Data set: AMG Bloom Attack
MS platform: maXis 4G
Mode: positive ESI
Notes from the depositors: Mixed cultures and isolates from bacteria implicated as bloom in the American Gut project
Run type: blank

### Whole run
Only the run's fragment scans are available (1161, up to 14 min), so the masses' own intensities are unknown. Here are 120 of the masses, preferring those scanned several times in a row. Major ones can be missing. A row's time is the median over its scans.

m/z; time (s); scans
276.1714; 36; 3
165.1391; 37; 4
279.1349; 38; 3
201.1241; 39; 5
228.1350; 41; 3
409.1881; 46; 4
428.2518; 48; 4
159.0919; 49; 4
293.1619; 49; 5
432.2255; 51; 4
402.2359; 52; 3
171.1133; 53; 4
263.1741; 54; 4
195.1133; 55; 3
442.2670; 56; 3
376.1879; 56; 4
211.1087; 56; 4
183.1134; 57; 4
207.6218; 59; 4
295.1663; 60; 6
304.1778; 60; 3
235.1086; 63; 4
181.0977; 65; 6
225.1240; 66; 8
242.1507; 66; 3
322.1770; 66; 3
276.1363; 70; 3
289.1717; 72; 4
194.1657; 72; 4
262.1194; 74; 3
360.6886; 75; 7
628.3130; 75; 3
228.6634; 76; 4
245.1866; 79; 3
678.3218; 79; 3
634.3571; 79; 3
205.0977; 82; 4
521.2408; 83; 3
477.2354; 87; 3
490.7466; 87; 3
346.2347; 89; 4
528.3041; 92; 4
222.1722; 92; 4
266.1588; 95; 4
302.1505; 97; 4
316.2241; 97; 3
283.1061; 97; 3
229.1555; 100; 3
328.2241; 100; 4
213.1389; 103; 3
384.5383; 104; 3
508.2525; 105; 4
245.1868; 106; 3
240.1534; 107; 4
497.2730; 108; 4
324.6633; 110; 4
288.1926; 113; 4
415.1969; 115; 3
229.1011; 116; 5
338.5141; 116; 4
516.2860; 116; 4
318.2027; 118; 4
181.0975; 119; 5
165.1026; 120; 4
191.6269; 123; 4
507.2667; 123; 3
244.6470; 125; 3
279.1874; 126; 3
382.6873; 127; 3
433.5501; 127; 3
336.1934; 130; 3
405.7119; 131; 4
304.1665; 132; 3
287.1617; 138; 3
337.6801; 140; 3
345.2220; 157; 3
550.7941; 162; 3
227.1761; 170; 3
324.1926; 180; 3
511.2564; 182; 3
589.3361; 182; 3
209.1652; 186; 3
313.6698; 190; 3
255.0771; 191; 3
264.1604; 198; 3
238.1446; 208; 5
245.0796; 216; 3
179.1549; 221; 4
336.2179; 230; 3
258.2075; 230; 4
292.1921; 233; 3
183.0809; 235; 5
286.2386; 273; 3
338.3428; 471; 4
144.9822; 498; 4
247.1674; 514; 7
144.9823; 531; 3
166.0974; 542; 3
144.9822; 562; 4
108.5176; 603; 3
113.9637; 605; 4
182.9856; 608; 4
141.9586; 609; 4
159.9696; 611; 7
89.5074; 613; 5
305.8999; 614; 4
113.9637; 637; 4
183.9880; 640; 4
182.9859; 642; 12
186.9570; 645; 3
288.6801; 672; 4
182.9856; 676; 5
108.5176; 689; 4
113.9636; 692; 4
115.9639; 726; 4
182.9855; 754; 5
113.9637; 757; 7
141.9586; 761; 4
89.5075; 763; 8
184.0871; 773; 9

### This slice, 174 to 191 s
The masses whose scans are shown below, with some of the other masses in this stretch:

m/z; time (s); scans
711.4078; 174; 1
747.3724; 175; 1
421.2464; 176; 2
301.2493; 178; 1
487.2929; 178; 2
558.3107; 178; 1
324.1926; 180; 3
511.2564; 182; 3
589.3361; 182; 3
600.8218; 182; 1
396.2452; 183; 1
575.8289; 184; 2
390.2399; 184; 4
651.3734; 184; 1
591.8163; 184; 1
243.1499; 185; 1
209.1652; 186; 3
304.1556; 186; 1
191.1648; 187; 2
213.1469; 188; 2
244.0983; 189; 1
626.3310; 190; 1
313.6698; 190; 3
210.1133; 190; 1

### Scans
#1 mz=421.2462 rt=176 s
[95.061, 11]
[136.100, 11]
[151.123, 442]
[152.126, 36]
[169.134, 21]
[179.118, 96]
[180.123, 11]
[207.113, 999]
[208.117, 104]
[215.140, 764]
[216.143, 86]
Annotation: C21H33N4O5+; most likely C21H32N4O5 as [M+H]+. No structure assigned.
Fragment ions: 151.123 = C9H15N2+; 179.118 = C10H15N2O+; 207.113 = C11H15N2O2+; 215.140 = C10H19N2O3+

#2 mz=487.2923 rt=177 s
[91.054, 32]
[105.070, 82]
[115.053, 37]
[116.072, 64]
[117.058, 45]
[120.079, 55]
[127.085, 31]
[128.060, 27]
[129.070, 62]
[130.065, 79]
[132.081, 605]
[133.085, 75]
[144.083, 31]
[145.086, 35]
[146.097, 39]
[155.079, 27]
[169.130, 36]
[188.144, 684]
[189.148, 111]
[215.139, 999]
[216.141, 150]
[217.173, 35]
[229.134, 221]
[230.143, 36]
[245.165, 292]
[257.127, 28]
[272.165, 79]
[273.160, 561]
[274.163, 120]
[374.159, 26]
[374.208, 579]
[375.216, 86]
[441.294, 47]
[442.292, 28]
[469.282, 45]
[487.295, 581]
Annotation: C26H39N4O5+; most likely C26H38N4O5 as [M+H]+. No structure assigned.
Fragment ions: 105.070 = C8H9+; 129.070 = C10H9+; 130.065 = C9H8N+; 132.081 = C9H10N+; 188.144 = C13H18N+; 215.139 = C10H19N2O3+; 229.134 = C14H17N2O+; 245.165 = C15H21N2O+; 272.165 = C17H22NO2+; 273.160 = C16H21N2O2+; 374.208 = C20H28N3O4+; 469.282 = C26H37N4O4+ (loss of H2O); 487.295 = C26H39N4O5+ precursor

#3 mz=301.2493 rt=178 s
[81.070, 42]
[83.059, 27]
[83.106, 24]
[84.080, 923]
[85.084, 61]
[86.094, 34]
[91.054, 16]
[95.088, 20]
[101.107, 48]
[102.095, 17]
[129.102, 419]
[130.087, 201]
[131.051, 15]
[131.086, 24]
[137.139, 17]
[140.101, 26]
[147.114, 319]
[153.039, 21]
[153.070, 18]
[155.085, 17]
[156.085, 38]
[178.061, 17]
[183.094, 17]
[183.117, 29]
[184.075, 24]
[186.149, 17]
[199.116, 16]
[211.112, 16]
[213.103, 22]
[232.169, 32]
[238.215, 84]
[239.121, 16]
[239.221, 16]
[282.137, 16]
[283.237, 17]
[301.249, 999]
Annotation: Tentatively Lys-C10:0, CCCCCCCCCC(=O)NC(CCCCN)C(=O)O or a related isomer (C16H32N2O3, [M+H]+). Class: Carboxylic acids and derivatives. This scan alone may not settle the call.
Fragment ions: 81.070 = C6H9+; 84.080 = C5H10N+; 101.107 = C5H13N2+; 129.102 = C6H13N2O+; 301.249 = C16H33N2O3+ precursor
Chance of each structure for C16H32N2O3 [M+H]+: Lys-C10:0, CCCCCCCCCC(=O)NC(CCCCN)C(=O)O 19%; something else 81%

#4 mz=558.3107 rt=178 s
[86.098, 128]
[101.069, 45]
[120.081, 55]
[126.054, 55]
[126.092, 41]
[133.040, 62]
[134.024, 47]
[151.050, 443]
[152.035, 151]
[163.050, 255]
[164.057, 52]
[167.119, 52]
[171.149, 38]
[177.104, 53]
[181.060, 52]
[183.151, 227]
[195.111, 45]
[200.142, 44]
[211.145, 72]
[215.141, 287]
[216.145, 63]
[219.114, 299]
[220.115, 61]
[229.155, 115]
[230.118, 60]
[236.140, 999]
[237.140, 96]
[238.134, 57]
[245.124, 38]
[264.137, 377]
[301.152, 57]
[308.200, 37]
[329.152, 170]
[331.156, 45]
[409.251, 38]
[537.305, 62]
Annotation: Small ions: 164.057 C6H6N5O+, 120.081 C8H10N+.

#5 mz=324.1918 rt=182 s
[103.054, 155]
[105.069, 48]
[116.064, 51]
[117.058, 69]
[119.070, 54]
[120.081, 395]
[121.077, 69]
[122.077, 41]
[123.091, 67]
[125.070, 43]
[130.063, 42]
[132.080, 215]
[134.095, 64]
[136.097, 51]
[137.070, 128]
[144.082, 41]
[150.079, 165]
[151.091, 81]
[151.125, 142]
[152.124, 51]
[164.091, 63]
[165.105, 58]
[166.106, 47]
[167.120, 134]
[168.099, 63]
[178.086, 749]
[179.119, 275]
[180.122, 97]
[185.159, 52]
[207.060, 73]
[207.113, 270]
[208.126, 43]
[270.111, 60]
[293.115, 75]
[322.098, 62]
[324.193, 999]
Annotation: C16H26N3O4+; most likely C16H25N3O4 as [M+H]+. No structure assigned. This scan alone may not settle the call.
Fragment ions: 103.054 = C8H7+; 105.069 = C8H9+; 119.070 = C5H11O3+; 120.081 = C8H10N+; 125.070 = C6H9N2O+; 132.080 = C9H10N+; 136.097 = C5H14NO3+; 137.070 = C7H9N2O+; 144.082 = C10H10N+; 150.079 = C8H10N2O+•; 164.091 = C6H14NO4+; 178.086 = C10H12NO2+; 179.119 = C10H15N2O+; 207.113 = C11H15N2O2+; 324.193 = C16H26N3O4+ precursor

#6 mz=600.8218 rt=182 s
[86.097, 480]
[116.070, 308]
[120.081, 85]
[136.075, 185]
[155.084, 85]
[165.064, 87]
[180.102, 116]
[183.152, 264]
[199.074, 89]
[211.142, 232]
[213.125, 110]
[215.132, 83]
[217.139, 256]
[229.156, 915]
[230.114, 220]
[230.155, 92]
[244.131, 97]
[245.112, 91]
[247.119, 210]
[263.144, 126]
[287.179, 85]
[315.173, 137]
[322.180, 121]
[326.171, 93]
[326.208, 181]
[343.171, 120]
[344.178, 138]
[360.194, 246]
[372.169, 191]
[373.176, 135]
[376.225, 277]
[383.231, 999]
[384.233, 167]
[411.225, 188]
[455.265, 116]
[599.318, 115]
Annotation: Small ions: 120.081 C8H10N+, 116.070 C5H10NO2+, 86.097 C5H12N+. Possible markers: 86.097 (leucine or isoleucine immonium).

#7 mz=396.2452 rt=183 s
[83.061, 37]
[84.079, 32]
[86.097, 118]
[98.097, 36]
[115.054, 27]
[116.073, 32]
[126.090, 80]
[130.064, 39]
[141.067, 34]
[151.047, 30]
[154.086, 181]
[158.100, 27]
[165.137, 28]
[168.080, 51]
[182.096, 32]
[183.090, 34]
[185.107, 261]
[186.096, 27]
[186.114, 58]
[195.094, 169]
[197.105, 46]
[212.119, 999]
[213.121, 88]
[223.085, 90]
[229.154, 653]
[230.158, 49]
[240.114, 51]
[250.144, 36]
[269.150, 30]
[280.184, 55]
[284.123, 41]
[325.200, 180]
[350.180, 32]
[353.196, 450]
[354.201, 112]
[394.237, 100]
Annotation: Small ions: 154.086 C8H12NO2+, 86.097 C5H12N+.

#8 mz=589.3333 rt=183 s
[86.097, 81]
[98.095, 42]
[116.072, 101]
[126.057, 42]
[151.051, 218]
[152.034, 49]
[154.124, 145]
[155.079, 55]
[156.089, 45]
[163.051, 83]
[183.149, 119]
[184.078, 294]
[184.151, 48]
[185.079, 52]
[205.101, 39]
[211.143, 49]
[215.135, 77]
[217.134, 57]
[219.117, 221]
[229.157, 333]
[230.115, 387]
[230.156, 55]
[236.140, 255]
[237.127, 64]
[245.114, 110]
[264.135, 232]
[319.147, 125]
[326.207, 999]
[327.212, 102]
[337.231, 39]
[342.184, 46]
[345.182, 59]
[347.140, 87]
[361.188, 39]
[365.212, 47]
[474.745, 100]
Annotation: C29H45N6O7+; most likely C29H44N6O7 as [M+H]+. No structure assigned.
Fragment ions: 86.097 = C5H12N+; 116.072 = C5H10NO2+; 151.051 = C7H7N2O2+; 152.034 = C7H6NO3+; 163.051 = C8H7N2O2+; 183.149 = C10H19N2O+; 217.134 = C13H17N2O+; 219.117 = C17H15+; 229.157 = C14H19N3+•; 236.140 = C12H18N3O2+; 237.127 = C17H17O+; 245.114 = C10H17N2O5+; 264.135 = C13H18N3O3+; 326.207 = C16H28N3O4+; 345.182 = C19H25N2O4+; 365.212 = C24H29O3+

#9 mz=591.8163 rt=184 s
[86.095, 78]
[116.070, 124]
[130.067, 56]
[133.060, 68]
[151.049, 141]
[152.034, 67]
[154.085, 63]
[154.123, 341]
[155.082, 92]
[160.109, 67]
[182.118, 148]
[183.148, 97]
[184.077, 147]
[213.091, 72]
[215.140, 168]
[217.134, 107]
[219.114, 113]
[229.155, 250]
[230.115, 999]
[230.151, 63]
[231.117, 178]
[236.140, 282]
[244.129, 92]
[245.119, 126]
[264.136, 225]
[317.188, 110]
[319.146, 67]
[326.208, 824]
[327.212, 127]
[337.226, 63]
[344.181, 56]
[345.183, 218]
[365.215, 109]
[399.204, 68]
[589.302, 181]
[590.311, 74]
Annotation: Small ions: 155.082 C7H11N2O2+, 154.123 C9H16NO+.

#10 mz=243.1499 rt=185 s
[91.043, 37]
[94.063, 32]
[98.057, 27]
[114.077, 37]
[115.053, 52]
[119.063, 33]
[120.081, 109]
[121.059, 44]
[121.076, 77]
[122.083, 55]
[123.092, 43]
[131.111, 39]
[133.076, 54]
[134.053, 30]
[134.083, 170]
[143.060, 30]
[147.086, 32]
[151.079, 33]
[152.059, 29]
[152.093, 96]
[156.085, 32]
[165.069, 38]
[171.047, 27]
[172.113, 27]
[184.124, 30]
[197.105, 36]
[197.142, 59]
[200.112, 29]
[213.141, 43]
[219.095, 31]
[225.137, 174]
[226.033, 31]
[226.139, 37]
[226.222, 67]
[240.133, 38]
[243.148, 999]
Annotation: Best ion formula, uncertain: C15H19N2O+.

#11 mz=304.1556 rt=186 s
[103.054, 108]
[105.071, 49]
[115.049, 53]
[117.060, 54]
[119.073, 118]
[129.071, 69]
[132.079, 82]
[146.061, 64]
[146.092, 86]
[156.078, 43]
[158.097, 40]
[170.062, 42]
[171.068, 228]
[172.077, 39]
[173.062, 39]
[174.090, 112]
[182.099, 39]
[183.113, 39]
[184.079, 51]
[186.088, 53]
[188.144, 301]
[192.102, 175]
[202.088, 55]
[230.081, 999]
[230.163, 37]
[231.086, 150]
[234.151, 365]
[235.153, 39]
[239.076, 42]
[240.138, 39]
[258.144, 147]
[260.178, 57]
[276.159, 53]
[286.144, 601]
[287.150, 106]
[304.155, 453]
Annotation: C17H22NO4+; most likely C17H21NO4 as [M+H]+. No structure assigned.
Fragment ions: 103.054 = C8H7+; 119.073 = C8H9N+•; 129.071 = C10H9+; 158.097 = C11H12N+; 171.068 = C11H9NO+•; 188.144 = C13H18N+; 192.102 = C11H14NO2+; 230.081 = C13H12NO3+ (loss of C4H10O); 276.159 = C16H22NO3+ (loss of CO); 286.144 = C17H20NO3+ (loss of H2O); 304.155 = C17H22NO4+ precursor

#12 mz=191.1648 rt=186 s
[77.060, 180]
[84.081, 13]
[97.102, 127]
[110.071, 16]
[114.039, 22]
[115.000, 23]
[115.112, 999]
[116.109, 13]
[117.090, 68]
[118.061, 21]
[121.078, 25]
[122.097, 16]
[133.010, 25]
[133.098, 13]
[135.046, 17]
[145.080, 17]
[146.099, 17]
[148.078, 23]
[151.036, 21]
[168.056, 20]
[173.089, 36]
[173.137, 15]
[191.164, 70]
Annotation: C10H23O3+; most likely C10H22O3 as [M+H]+. No structure assigned. This scan alone may not settle the call.
Fragment ions: 77.060 = C3H9O2+; 97.102 = C7H13+; 115.112 = C7H15O+ (loss of C3H8O2); 191.164 = C10H23O3+ precursor
Chance of each structure for C10H22O3 [M+H]+: 1-(1-butoxypropan-2-yloxy)propan-2-ol, CCCCOCC(C)OCC(C)O 12%; something else 88%

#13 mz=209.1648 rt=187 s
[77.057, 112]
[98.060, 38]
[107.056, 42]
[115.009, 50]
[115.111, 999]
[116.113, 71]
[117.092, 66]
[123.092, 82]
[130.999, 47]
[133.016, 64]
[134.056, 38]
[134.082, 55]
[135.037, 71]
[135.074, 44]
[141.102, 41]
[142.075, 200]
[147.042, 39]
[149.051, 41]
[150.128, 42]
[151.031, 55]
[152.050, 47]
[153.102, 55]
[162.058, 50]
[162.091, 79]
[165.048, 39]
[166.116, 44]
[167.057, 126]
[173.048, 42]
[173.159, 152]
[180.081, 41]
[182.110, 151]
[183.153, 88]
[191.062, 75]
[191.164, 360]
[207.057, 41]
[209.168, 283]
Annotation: Ion formula C12H21N2O+; adduct and structure open. This scan alone may not settle the call.

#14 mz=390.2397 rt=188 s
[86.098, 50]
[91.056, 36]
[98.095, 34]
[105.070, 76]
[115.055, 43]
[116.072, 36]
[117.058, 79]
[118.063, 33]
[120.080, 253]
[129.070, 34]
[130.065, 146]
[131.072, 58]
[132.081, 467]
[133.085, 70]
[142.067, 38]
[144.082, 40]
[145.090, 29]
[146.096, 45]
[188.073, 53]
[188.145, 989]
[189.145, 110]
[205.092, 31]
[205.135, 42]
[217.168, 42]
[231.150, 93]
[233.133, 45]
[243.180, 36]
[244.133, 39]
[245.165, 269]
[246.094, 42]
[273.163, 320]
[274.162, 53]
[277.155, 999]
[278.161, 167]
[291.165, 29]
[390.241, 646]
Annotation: Best ion formula, uncertain: C21H32N3O4+.
Fragment ions: 105.070 = C8H9+; 115.055 = C9H7+; 120.080 = C8H10N+; 130.065 = C9H8N+; 132.081 = C9H10N+; 146.096 = C10H12N+; 233.133 = C18H17+; 245.165 = C15H21N2O+; 277.155 = C15H21N2O3+; 390.241 = C21H32N3O4+ precursor

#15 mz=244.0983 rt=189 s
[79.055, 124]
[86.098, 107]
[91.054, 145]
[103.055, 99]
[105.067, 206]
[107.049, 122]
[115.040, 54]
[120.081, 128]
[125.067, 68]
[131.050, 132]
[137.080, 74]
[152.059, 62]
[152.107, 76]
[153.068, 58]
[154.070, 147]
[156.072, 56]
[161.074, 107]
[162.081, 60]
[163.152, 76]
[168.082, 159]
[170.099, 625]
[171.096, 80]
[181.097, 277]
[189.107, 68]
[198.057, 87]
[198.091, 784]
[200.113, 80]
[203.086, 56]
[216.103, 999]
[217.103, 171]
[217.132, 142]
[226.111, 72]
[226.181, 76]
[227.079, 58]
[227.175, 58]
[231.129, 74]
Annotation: Best ion formula, uncertain: C14H14NO3+. This scan alone may not settle the call.

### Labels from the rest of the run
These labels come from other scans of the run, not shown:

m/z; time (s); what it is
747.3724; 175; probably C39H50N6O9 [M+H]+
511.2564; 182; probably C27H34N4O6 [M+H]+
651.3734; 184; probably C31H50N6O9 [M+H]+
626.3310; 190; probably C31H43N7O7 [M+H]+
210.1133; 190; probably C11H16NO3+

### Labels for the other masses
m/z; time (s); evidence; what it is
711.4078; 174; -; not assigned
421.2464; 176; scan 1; probably C21H32N4O5 [M+H]+
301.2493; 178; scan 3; tentatively Lys-C10:0 or an isomer, C16H32N2O3 [M+H]+
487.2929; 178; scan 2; probably C26H38N4O5 [M+H]+
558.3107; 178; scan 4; not assigned
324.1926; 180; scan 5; probably C16H25N3O4 [M+H]+
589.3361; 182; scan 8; probably C29H44N6O7 [M+H]+
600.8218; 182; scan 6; not assigned
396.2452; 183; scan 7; not assigned
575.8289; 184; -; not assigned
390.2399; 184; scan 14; tentatively C21H32N3O4+
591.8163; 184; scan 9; not assigned
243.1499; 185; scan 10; tentatively C15H19N2O+
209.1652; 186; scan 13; probably C12H21N2O+
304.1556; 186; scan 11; probably C17H21NO4 [M+H]+
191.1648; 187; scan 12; probably C10H22O3 [M+H]+
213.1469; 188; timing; probably [M+Na]+ of the molecule that gives 191.1648 (C10H22O3)
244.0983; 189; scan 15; tentatively C14H14NO3+
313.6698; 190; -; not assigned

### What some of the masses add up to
- At 187 s, 2 masses probably come from one molecule, C10H22O3: 191.1648 [M+H]+ and 213.1469 [M+Na]+.